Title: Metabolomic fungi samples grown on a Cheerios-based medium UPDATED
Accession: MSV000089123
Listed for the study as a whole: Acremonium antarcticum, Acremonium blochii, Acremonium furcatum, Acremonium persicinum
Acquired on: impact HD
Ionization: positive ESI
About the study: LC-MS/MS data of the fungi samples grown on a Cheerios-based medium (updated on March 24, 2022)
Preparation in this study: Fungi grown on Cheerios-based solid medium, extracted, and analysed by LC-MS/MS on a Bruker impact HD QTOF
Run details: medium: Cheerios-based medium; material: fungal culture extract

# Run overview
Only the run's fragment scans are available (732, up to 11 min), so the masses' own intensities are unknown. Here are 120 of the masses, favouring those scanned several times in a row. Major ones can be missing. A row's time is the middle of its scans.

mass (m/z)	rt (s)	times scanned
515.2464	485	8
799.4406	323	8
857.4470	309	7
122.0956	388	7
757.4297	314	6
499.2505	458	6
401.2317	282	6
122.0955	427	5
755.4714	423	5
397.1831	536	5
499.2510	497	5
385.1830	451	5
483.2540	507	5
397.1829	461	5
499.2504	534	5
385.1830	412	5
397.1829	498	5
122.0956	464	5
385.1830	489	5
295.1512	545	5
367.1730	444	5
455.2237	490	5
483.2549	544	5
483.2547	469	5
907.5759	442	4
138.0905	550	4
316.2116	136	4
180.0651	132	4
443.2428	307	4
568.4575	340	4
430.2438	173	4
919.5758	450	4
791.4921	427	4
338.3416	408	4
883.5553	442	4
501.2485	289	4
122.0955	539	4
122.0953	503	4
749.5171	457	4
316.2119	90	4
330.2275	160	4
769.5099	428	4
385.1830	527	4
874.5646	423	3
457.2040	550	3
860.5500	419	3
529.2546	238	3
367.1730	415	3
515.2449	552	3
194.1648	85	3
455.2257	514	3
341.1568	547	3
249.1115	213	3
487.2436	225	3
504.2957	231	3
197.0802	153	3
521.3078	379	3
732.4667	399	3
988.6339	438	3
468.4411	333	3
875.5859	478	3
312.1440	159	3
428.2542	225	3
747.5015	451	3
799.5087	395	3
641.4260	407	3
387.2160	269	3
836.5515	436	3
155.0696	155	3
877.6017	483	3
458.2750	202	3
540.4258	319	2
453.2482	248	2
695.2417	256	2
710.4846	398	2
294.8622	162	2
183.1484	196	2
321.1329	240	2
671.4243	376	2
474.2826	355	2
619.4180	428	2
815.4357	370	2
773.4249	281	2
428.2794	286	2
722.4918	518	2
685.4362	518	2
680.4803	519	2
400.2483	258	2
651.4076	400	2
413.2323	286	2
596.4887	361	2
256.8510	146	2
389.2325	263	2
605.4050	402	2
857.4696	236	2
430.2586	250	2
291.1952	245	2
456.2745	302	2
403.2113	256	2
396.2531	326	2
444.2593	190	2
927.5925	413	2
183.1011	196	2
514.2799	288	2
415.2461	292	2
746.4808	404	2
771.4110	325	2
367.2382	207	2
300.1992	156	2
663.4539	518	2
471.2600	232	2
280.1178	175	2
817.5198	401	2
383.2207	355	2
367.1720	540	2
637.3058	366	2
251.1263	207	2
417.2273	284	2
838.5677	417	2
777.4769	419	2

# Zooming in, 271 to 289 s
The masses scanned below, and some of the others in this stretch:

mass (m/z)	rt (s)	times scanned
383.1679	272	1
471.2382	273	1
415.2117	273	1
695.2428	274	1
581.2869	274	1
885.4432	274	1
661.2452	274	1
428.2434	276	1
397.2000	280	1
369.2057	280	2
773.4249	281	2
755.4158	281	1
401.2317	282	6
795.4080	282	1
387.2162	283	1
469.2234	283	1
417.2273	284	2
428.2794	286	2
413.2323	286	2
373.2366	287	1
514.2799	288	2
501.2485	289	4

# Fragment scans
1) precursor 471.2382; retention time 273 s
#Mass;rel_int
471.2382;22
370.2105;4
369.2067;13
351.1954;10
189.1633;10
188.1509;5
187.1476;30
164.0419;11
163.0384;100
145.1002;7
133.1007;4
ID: Composition C27H35O7+; not identified further. Estimated probability 0.99. Likely class: Benzofurans.
Fragment ions: 133.1007 = C10H13+; 145.1002 = C11H13+; 163.0384 = C9H7O3+; 187.1476 = C14H19+; 189.1633 = C14H21+; 351.1954 = C23H27O3+ (C4H8O4 lost); 369.2067 = C23H29O4+ (C4H6O3 lost); 471.2382 = C27H35O7+ (precursor)

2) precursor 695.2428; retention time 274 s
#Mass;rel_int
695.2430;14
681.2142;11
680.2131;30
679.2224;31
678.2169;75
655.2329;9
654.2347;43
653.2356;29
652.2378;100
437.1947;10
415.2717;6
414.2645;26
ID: Losses from the precursor: NH3 to 678.2169, HNCO to 652.2378. Tentative formulas, best first: C30H39N4O15+, score 0.15; C33H40N2NaO13+, score 0.09. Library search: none.

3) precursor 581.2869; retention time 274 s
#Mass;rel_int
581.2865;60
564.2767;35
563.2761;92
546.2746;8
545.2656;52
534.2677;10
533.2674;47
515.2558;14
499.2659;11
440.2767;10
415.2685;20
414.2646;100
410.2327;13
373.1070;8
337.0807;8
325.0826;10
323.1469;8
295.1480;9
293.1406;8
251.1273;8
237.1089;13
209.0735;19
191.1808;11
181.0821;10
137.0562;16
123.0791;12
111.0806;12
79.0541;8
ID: Losses from the precursor: H2O to 563.2761, 2 H2O to 545.2656. Low-mass fragments fit 79.0541 C6H7+. Formula: undetermined. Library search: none.

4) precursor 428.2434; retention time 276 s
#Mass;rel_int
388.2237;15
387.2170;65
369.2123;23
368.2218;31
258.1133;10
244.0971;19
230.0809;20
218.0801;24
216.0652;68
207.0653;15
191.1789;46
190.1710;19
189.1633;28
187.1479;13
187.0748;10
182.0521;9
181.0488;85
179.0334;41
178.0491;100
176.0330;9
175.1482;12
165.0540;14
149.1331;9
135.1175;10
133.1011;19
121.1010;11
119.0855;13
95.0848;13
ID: Composition C25H34NO5+; not identified further. Estimated probability 0.98.
Fragment ions: 95.0848 = C7H11+; 119.0855 = C9H11+; 121.1010 = C9H13+; 133.1011 = C10H13+; 135.1175 = C10H15+; 149.1331 = C11H17+; 165.0540 = C9H9O3+; 175.1482 = C13H19+; 176.0330 = C9H6NO3+; 178.0491 = C9H8NO3+; 179.0334 = C9H7O4+; 181.0488 = C9H9O4+; 187.0748 = C12H11O2+; 187.1479 = C14H19+; 189.1633 = C14H21+; 190.1710 = C14H22+•; 191.1789 = C14H23+; 207.0653 = C11H11O4+; 216.0652 = C12H10NO3+; 218.0801 = C12H12NO3+; 230.0809 = C13H12NO3+ (C12H22O2 lost); 244.0971 = C14H14NO3+ (C11H20O2 lost); 258.1133 = C15H16NO3+ (C10H18O2 lost); 368.2218 = C23H30NO3+ (C2H4O2 lost); 387.2170 = C23H31O5+ (C2H3N lost); 388.2237 = C23H32O5+•

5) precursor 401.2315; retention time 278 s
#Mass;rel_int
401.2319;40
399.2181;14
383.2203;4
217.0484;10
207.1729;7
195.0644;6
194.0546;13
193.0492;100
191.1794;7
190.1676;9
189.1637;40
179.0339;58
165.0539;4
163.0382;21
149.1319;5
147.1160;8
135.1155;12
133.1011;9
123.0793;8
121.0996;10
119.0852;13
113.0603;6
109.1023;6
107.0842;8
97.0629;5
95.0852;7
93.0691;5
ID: Composition C24H33O5+; not identified further. Estimated probability 1.00.
Fragment ions: 93.0691 = C7H9+; 95.0852 = C7H11+; 107.0842 = C8H11+; 113.0603 = C6H9O2+; 119.0852 = C9H11+; 121.0996 = C9H13+; 133.1011 = C10H13+; 135.1155 = C10H15+; 147.1160 = C11H15+; 149.1319 = C11H17+; 163.0382 = C9H7O3+; 165.0539 = C9H9O3+; 179.0339 = C9H7O4+; 189.1637 = C14H21+; 191.1794 = C14H23+; 193.0492 = C10H9O4+; 195.0644 = C10H11O4+; 207.1729 = C14H23O+ (C10H10O4 lost); 217.0484 = C12H9O4+ (C12H24O lost); 383.2203 = C24H31O4+ (H2O lost); 401.2319 = C24H33O5+ (precursor)

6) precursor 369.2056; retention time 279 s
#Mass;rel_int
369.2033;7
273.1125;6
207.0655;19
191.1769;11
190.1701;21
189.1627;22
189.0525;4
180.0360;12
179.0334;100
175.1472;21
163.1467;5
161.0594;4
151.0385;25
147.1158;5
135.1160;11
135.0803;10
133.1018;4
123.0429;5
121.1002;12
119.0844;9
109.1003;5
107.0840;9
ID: Likely Stachybotrane A, CC1CCC2C(C)(C)C(O)CCC2(C)C12Cc1c(O)cc3c(c1O2)COC3=O or a close isomer (C23H30O5, [M+H-H2O]+). Estimated probability 0.75.
Fragment ions: 107.0840 = C8H11+; 109.1003 = C8H13+; 119.0844 = C9H11+; 121.1002 = C9H13+; 133.1018 = C10H13+; 135.0803 = C9H11O+; 135.1160 = C10H15+; 147.1158 = C11H15+; 151.0385 = C8H7O3+; 161.0594 = C10H9O2+; 163.1467 = C12H19+; 175.1472 = C13H19+ (C10H10O4 lost); 179.0334 = C9H7O4+ (C14H22 lost); 189.1627 = C14H21+ (C9H8O4 lost); 190.1701 = C14H22+•; 207.0655 = C11H11O4+ (C12H18 lost); 273.1125 = C16H17O4+ (C7H12 lost); 369.2033 = C23H29O4+ (precursor)
Chance of each structure for C23H30O5 [M+H-H2O]+: Stachybotrane A, CC1CCC2C(C)(C)C(O)CCC2(C)C12Cc1c(O)cc3c(c1O2)COC3=O (37%); Stachartin B, CC1CCC2C(C)(C)C(O)CCC2(C)C12Cc1c(O)cc3c(c1O2)C(=O)OC3 (7%); Stachybotrydial, CC1CCC2C(C)(C)C(O)CCC2(C)C12Cc1c(O)cc(C=O)c(C=O)c1O2 (6%); none of these (50%)

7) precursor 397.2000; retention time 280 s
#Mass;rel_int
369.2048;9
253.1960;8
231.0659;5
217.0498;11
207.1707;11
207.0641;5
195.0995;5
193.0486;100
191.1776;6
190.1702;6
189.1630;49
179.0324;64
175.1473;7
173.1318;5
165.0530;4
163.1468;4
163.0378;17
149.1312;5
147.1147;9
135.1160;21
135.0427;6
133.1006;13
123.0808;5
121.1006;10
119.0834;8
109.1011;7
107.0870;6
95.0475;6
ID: Ion formula probably C24H29O5+. A better scan would help confirm this. Estimated probability 0.76.
Fragment ions: 109.1011 = C8H13+; 121.1006 = C9H13+; 133.1006 = C10H13+; 135.0427 = C8H7O2+; 135.1160 = C10H15+; 149.1312 = C11H17+; 163.0378 = C9H7O3+; 163.1468 = C12H19+; 165.0530 = C9H9O3+; 173.1318 = C13H17+; 175.1473 = C13H19+; 179.0324 = C9H7O4+; 189.1630 = C14H21+; 191.1776 = C14H23+; 193.0486 = C10H9O4+; 195.0995 = C11H15O3+; 207.0641 = C11H11O4+ (C13H18O lost); 217.0498 = C12H9O4+ (C12H20O lost); 231.0659 = C13H11O4+ (C11H18O lost); 253.1960 = C19H25+ (C5H4O5 lost); 369.2048 = C23H29O4+ (CO lost)

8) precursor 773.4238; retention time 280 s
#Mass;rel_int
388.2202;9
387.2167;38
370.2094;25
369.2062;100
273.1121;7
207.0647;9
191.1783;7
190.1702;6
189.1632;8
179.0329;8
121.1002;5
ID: Appears at about the same time as scan 6, and the two masses fit one molecule, C23H30O5, as [M+H-H2O]+ there and [2M+H]+ here. That would make the ion C46H61O10+.
Fragment ions: 121.1002 = C9H13+; 179.0329 = C9H7O4+; 189.1632 = C14H21+; 191.1783 = C14H23+; 207.0647 = C11H11O4+; 273.1121 = C16H17O4+; 369.2062 = C23H29O4+; 387.2167 = C23H31O5+

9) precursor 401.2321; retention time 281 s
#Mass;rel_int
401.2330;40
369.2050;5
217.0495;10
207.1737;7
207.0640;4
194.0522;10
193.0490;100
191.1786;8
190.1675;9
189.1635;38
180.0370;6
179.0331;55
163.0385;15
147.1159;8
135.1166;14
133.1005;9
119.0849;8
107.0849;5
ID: Likely formula C24H32O5 ([M+H]+, ion C24H33O5+). Estimated probability 0.86.
Fragment ions: 107.0849 = C8H11+; 119.0849 = C9H11+; 133.1005 = C10H13+; 135.1166 = C10H15+; 147.1159 = C11H15+; 163.0385 = C9H7O3+; 179.0331 = C9H7O4+; 189.1635 = C14H21+; 191.1786 = C14H23+; 193.0490 = C10H9O4+; 207.0640 = C11H11O4+ (C13H22O lost); 207.1737 = C14H23O+ (C10H10O4 lost); 217.0495 = C12H9O4+ (C12H24O lost); 369.2050 = C23H29O4+ (CH4O lost); 401.2330 = C24H33O5+ (precursor)

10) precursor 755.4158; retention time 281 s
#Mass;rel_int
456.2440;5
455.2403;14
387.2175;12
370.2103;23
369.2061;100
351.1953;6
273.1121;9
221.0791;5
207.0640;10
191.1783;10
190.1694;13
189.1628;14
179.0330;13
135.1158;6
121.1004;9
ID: Ion formula probably C46H59O9+. This ion alone may not settle the call. Estimated probability 0.74.
Fragment ions: 121.1004 = C9H13+; 135.1158 = C10H15+; 179.0330 = C9H7O4+; 189.1628 = C14H21+; 191.1783 = C14H23+; 207.0640 = C11H11O4+; 221.0791 = C12H13O4+; 273.1121 = C16H17O4+; 351.1953 = C23H27O3+; 369.2061 = C23H29O4+; 387.2175 = C23H31O5+; 455.2403 = C27H35O6+

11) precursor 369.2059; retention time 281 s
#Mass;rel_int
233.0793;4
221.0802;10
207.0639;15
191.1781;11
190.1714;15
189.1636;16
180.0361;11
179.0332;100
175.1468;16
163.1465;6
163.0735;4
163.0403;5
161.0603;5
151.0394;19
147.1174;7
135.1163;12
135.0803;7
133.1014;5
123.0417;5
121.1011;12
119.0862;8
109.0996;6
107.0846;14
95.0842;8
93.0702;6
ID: Likely Stachybotrane A, CC1CCC2C(C)(C)C(O)CCC2(C)C12Cc1c(O)cc3c(c1O2)COC3=O or a close isomer (C23H30O5, [M+H-H2O]+). Estimated probability 0.74.
Fragment ions: 93.0702 = C7H9+; 95.0842 = C7H11+; 107.0846 = C8H11+; 119.0862 = C9H11+; 121.1011 = C9H13+; 133.1014 = C10H13+; 135.0803 = C9H11O+; 135.1163 = C10H15+; 147.1174 = C11H15+; 151.0394 = C8H7O3+; 161.0603 = C10H9O2+; 163.1465 = C12H19+; 175.1468 = C13H19+ (C10H10O4 lost); 179.0332 = C9H7O4+ (C14H22 lost); 189.1636 = C14H21+ (C9H8O4 lost); 190.1714 = C14H22+•; 191.1781 = C14H23+ (C9H6O4 lost); 207.0639 = C11H11O4+ (C12H18 lost); 221.0802 = C12H13O4+ (C11H16 lost); 233.0793 = C13H13O4+ (C10H16 lost)
Chance of each structure for C23H30O5 [M+H-H2O]+: Stachybotrane A, CC1CCC2C(C)(C)C(O)CCC2(C)C12Cc1c(O)cc3c(c1O2)COC3=O (37%); Stachartin B, CC1CCC2C(C)(C)C(O)CCC2(C)C12Cc1c(O)cc3c(c1O2)C(=O)OC3 (7%); Stachybotrydial, CC1CCC2C(C)(C)C(O)CCC2(C)C12Cc1c(O)cc(C=O)c(C=O)c1O2 (6%); none of these (50%)

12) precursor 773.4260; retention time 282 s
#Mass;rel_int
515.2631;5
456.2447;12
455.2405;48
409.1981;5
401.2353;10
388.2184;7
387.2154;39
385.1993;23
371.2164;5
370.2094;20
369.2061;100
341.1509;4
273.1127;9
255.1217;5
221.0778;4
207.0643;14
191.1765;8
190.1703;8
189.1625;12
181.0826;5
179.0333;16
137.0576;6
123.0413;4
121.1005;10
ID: Elutes with scan 6, and together they fit one molecule, C23H30O5, as [M+H-H2O]+ there and [2M+H]+ here. So this ion is probably C46H61O10+.
Fragment ions: 121.1005 = C9H13+; 179.0333 = C9H7O4+; 189.1625 = C14H21+; 207.0643 = C11H11O4+; 255.1217 = C13H19O5+; 273.1127 = C16H17O4+; 341.1509 = C24H21O2+; 369.2061 = C23H29O4+; 385.1993 = C23H29O5+; 387.2154 = C23H31O5+; 401.2353 = C17H37O10+; 409.1981 = C25H29O5+; 455.2405 = C27H35O6+; 515.2631 = C29H39O8+

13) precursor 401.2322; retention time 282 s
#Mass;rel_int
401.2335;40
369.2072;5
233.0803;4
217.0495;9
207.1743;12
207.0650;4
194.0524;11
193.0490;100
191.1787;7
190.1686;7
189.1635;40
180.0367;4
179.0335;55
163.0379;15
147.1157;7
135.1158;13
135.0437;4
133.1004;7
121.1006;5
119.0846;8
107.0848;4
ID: Composition C24H33O5+; not identified further. Estimated probability 1.00.
Fragment ions: 107.0848 = C8H11+; 119.0846 = C9H11+; 121.1006 = C9H13+; 133.1004 = C10H13+; 135.0437 = C8H7O2+; 135.1158 = C10H15+; 147.1157 = C11H15+; 163.0379 = C9H7O3+; 179.0335 = C9H7O4+; 189.1635 = C14H21+; 191.1787 = C14H23+; 193.0490 = C10H9O4+; 207.0650 = C11H11O4+ (C13H22O lost); 207.1743 = C14H23O+ (C10H10O4 lost); 217.0495 = C12H9O4+ (C12H24O lost); 233.0803 = C13H13O4+ (C11H20O lost); 369.2072 = C23H29O4+ (CH4O lost); 401.2335 = C24H33O5+ (precursor)

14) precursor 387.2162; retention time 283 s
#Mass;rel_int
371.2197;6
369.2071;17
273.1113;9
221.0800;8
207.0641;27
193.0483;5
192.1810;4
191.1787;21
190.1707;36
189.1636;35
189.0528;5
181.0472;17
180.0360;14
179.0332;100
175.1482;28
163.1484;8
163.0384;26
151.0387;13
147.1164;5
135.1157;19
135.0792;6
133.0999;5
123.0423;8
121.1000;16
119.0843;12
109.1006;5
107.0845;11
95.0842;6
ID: Comes out with scan 6, and the two masses fit one molecule, C23H30O5, as [M+H-H2O]+ there and [M+H]+ here. That would make the ion C23H31O5+.
Fragment ions: 95.0842 = C7H11+; 107.0845 = C8H11+; 109.1006 = C8H13+; 119.0843 = C9H11+; 121.1000 = C9H13+; 133.0999 = C10H13+; 135.0792 = C9H11O+; 135.1157 = C10H15+; 147.1164 = C11H15+; 151.0387 = C8H7O3+; 163.0384 = C9H7O3+; 163.1484 = C12H19+; 175.1482 = C13H19+; 179.0332 = C9H7O4+; 189.0528 = C11H9O3+ (C12H22O2 lost); 189.1636 = C14H21+ (C9H10O5 lost); 190.1707 = C14H22+•; 191.1787 = C14H23+ (C9H8O5 lost); 193.0483 = C10H9O4+ (C13H22O lost); 207.0641 = C11H11O4+ (C12H20O lost); 221.0800 = C12H13O4+ (C11H18O lost); 273.1113 = C16H17O4+ (C7H14O lost); 369.2071 = C23H29O4+ (H2O lost)

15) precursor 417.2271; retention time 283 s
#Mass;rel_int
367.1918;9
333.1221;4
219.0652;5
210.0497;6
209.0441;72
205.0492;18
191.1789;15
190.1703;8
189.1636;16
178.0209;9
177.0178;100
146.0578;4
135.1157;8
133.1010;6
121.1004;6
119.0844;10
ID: Composition C24H33O6+; not identified further. Estimated probability 1.00.
Fragment ions: 119.0844 = C9H11+; 121.1004 = C9H13+; 133.1010 = C10H13+; 135.1157 = C10H15+; 177.0178 = C9H5O4+; 189.1636 = C14H21+; 191.1789 = C14H23+; 205.0492 = C11H9O4+; 209.0441 = C10H9O5+; 219.0652 = C12H11O4+ (C12H22O2 lost); 367.1918 = C23H27O4+

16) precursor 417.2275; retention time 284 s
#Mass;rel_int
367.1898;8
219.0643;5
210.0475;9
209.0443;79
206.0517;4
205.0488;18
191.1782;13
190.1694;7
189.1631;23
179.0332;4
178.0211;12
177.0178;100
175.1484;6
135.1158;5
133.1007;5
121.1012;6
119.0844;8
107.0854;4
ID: Likely formula C24H32O6 ([M+H]+, ion C24H33O6+). Estimated probability 0.79.
Fragment ions: 107.0854 = C8H11+; 119.0844 = C9H11+; 121.1012 = C9H13+; 133.1007 = C10H13+; 135.1158 = C10H15+; 175.1484 = C13H19+; 177.0178 = C9H5O4+; 179.0332 = C9H7O4+; 189.1631 = C14H21+; 191.1782 = C14H23+; 205.0488 = C11H9O4+; 209.0443 = C10H9O5+; 219.0643 = C12H11O4+ (C12H22O2 lost); 367.1898 = C23H27O4+
Chance of each structure for C24H32O6 [M+H]+: Stachartin G, COC1OC(=O)c2c1cc(O)c1c2OC2(C1)C(C)CCC1C(C)(C)C(O)CCC12C (26%); none of these (74%)

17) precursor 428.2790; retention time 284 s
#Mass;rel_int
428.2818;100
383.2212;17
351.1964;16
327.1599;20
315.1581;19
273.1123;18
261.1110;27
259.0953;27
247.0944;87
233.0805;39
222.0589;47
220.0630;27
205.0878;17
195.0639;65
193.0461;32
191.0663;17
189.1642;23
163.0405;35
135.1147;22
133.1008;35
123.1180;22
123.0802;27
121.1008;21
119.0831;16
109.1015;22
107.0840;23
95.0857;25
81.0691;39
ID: Ion formula probably C26H38NO4+. Estimated probability 0.58.
Fragment ions: 81.0691 = C6H9+; 95.0857 = C7H11+; 107.0840 = C8H11+; 109.1015 = C8H13+; 121.1008 = C9H13+; 133.1008 = C10H13+; 189.1642 = C14H21+; 195.0639 = C10H11O4+; 205.0878 = C15H11N+•; 233.0805 = C13H13O4+ (C13H25N lost); 247.0944 = C14H15O4+ (C12H23N lost); 259.0953 = C15H15O4+ (C11H23N lost); 261.1110 = C15H17O4+ (C11H21N lost); 273.1123 = C16H17O4+ (C10H21N lost); 315.1581 = C19H23O4+ (C7H15N lost); 327.1599 = C20H23O4+ (C6H15N lost); 351.1964 = C23H27O3+; 383.2212 = C24H31O4+ (C2H7N lost); 428.2818 = C26H38NO4+ (precursor)

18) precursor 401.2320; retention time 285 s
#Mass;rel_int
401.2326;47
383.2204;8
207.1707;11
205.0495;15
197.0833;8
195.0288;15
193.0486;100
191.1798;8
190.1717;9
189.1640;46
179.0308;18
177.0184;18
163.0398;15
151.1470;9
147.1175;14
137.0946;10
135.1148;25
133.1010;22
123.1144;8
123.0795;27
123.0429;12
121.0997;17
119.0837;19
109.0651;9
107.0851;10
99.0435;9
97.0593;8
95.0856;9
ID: Likely formula C24H32O5 ([M+H]+, ion C24H33O5+). Estimated probability 0.81.
Fragment ions: 95.0856 = C7H11+; 99.0435 = C5H7O2+; 107.0851 = C8H11+; 109.0651 = C7H9O+; 121.0997 = C9H13+; 133.1010 = C10H13+; 137.0946 = C9H13O+; 147.1175 = C11H15+; 151.1470 = C11H19+; 177.0184 = C9H5O4+; 189.1640 = C14H21+; 191.1798 = C14H23+; 193.0486 = C10H9O4+; 195.0288 = C9H7O5+; 205.0495 = C11H9O4+ (C13H24O lost); 383.2204 = C24H31O4+ (H2O lost); 401.2326 = C24H33O5+ (precursor)

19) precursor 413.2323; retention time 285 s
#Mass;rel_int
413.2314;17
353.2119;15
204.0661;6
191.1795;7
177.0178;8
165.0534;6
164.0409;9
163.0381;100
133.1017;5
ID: Tentatively Stachybotrysin B, CC(=O)OC1CCC2(C)C(CCC(C)C23Cc2c(O)cc(CO)c(C=O)c2O3)C1(C)C or a related isomer (C25H34O6, [M+H-H2O]+). Estimated probability 0.59.
Fragment ions: 133.1017 = C10H13+; 163.0381 = C9H7O3+; 165.0534 = C9H9O3+; 177.0178 = C9H5O4+; 191.1795 = C14H23+; 353.2119 = C23H29O3+ (C2H4O2 lost); 413.2314 = C25H33O5+ (precursor)
Chance of each structure for C25H34O6 [M+H-H2O]+: Stachybotrysin B, CC(=O)OC1CCC2(C)C(CCC(C)C23Cc2c(O)cc(CO)c(C=O)c2O3)C1(C)C (6%); Myrothecisin C, CC(=O)OC1CC=C2C(CCC(C)C2(C)Cc2c(O)cc(CO)c(C=O)c2O)C1(C)C (5%); none of these (89%)

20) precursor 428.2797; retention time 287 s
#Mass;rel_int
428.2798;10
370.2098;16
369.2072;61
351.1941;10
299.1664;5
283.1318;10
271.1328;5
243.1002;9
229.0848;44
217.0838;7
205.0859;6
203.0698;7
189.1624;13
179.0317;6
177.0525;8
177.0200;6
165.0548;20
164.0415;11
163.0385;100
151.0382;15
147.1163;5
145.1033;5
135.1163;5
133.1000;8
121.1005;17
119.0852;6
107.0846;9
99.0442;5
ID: Losses from the precursor: C3H9N to 369.2072. Tentative formulas, best first: C26H38NO4+, score 0.72. The first would be C26H37NO4 as [M+H]+. If C26H38NO4+: fragment formulas: 369.2072 C23H29O4+, 351.1941 C23H27O3+, 283.1318 C18H19O3+, 271.1328 C17H19O3+, 243.1002 C15H15O3+, 229.0848 C14H13O3+, 217.0838 C13H13O3+, 205.0859 C12H13O3+, 203.0698 C12H11O3+, 189.1624 C14H21+, 165.0548 C9H9O3+, 163.0385 C9H7O3+, 151.0382 C8H7O3+, 147.1163 C11H15+, 135.1163 C10H15+, 133.1000 C10H13+, 121.1005 C9H13+, 119.0852 C9H11+, 107.0846 C8H11+, 99.0442 C5H7O2+. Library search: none.

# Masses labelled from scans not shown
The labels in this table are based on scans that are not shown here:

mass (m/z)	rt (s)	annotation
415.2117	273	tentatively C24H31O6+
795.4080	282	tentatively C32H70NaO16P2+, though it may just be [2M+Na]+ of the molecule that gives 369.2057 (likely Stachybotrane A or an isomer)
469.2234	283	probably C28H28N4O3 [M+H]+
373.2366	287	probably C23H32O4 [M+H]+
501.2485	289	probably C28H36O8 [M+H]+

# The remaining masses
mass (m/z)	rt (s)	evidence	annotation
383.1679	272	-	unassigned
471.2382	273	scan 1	C27H35O7+
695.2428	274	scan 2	unassigned
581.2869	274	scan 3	unassigned
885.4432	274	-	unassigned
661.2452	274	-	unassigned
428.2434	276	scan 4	C25H34NO5+
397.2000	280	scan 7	tentatively C24H29O5+
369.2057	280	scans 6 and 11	likely Stachybotrane A or an isomer, C23H30O5 [M+H-H2O]+
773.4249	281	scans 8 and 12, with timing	probably [2M+H]+ of the molecule that gives 369.2057 (likely Stachybotrane A or an isomer)
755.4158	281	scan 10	tentatively C46H59O9+
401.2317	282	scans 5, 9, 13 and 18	probably C24H32O5 [M+H]+
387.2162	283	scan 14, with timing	probably [M+H]+ of the molecule that gives 369.2057 (likely Stachybotrane A or an isomer)
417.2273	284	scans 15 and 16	probably C24H32O6 [M+H]+
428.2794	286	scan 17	tentatively C26H38NO4+
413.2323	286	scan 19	tentatively Stachybotrysin B or an isomer, C25H34O6 [M+H-H2O]+
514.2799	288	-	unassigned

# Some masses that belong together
- At 280 s, 3 masses probably come from one molecule, likely Stachybotrane A or an isomer (C23H30O5): 369.2057 [M+H-H2O]+, 387.2162 [M+H]+ and 773.4249 [2M+H]+.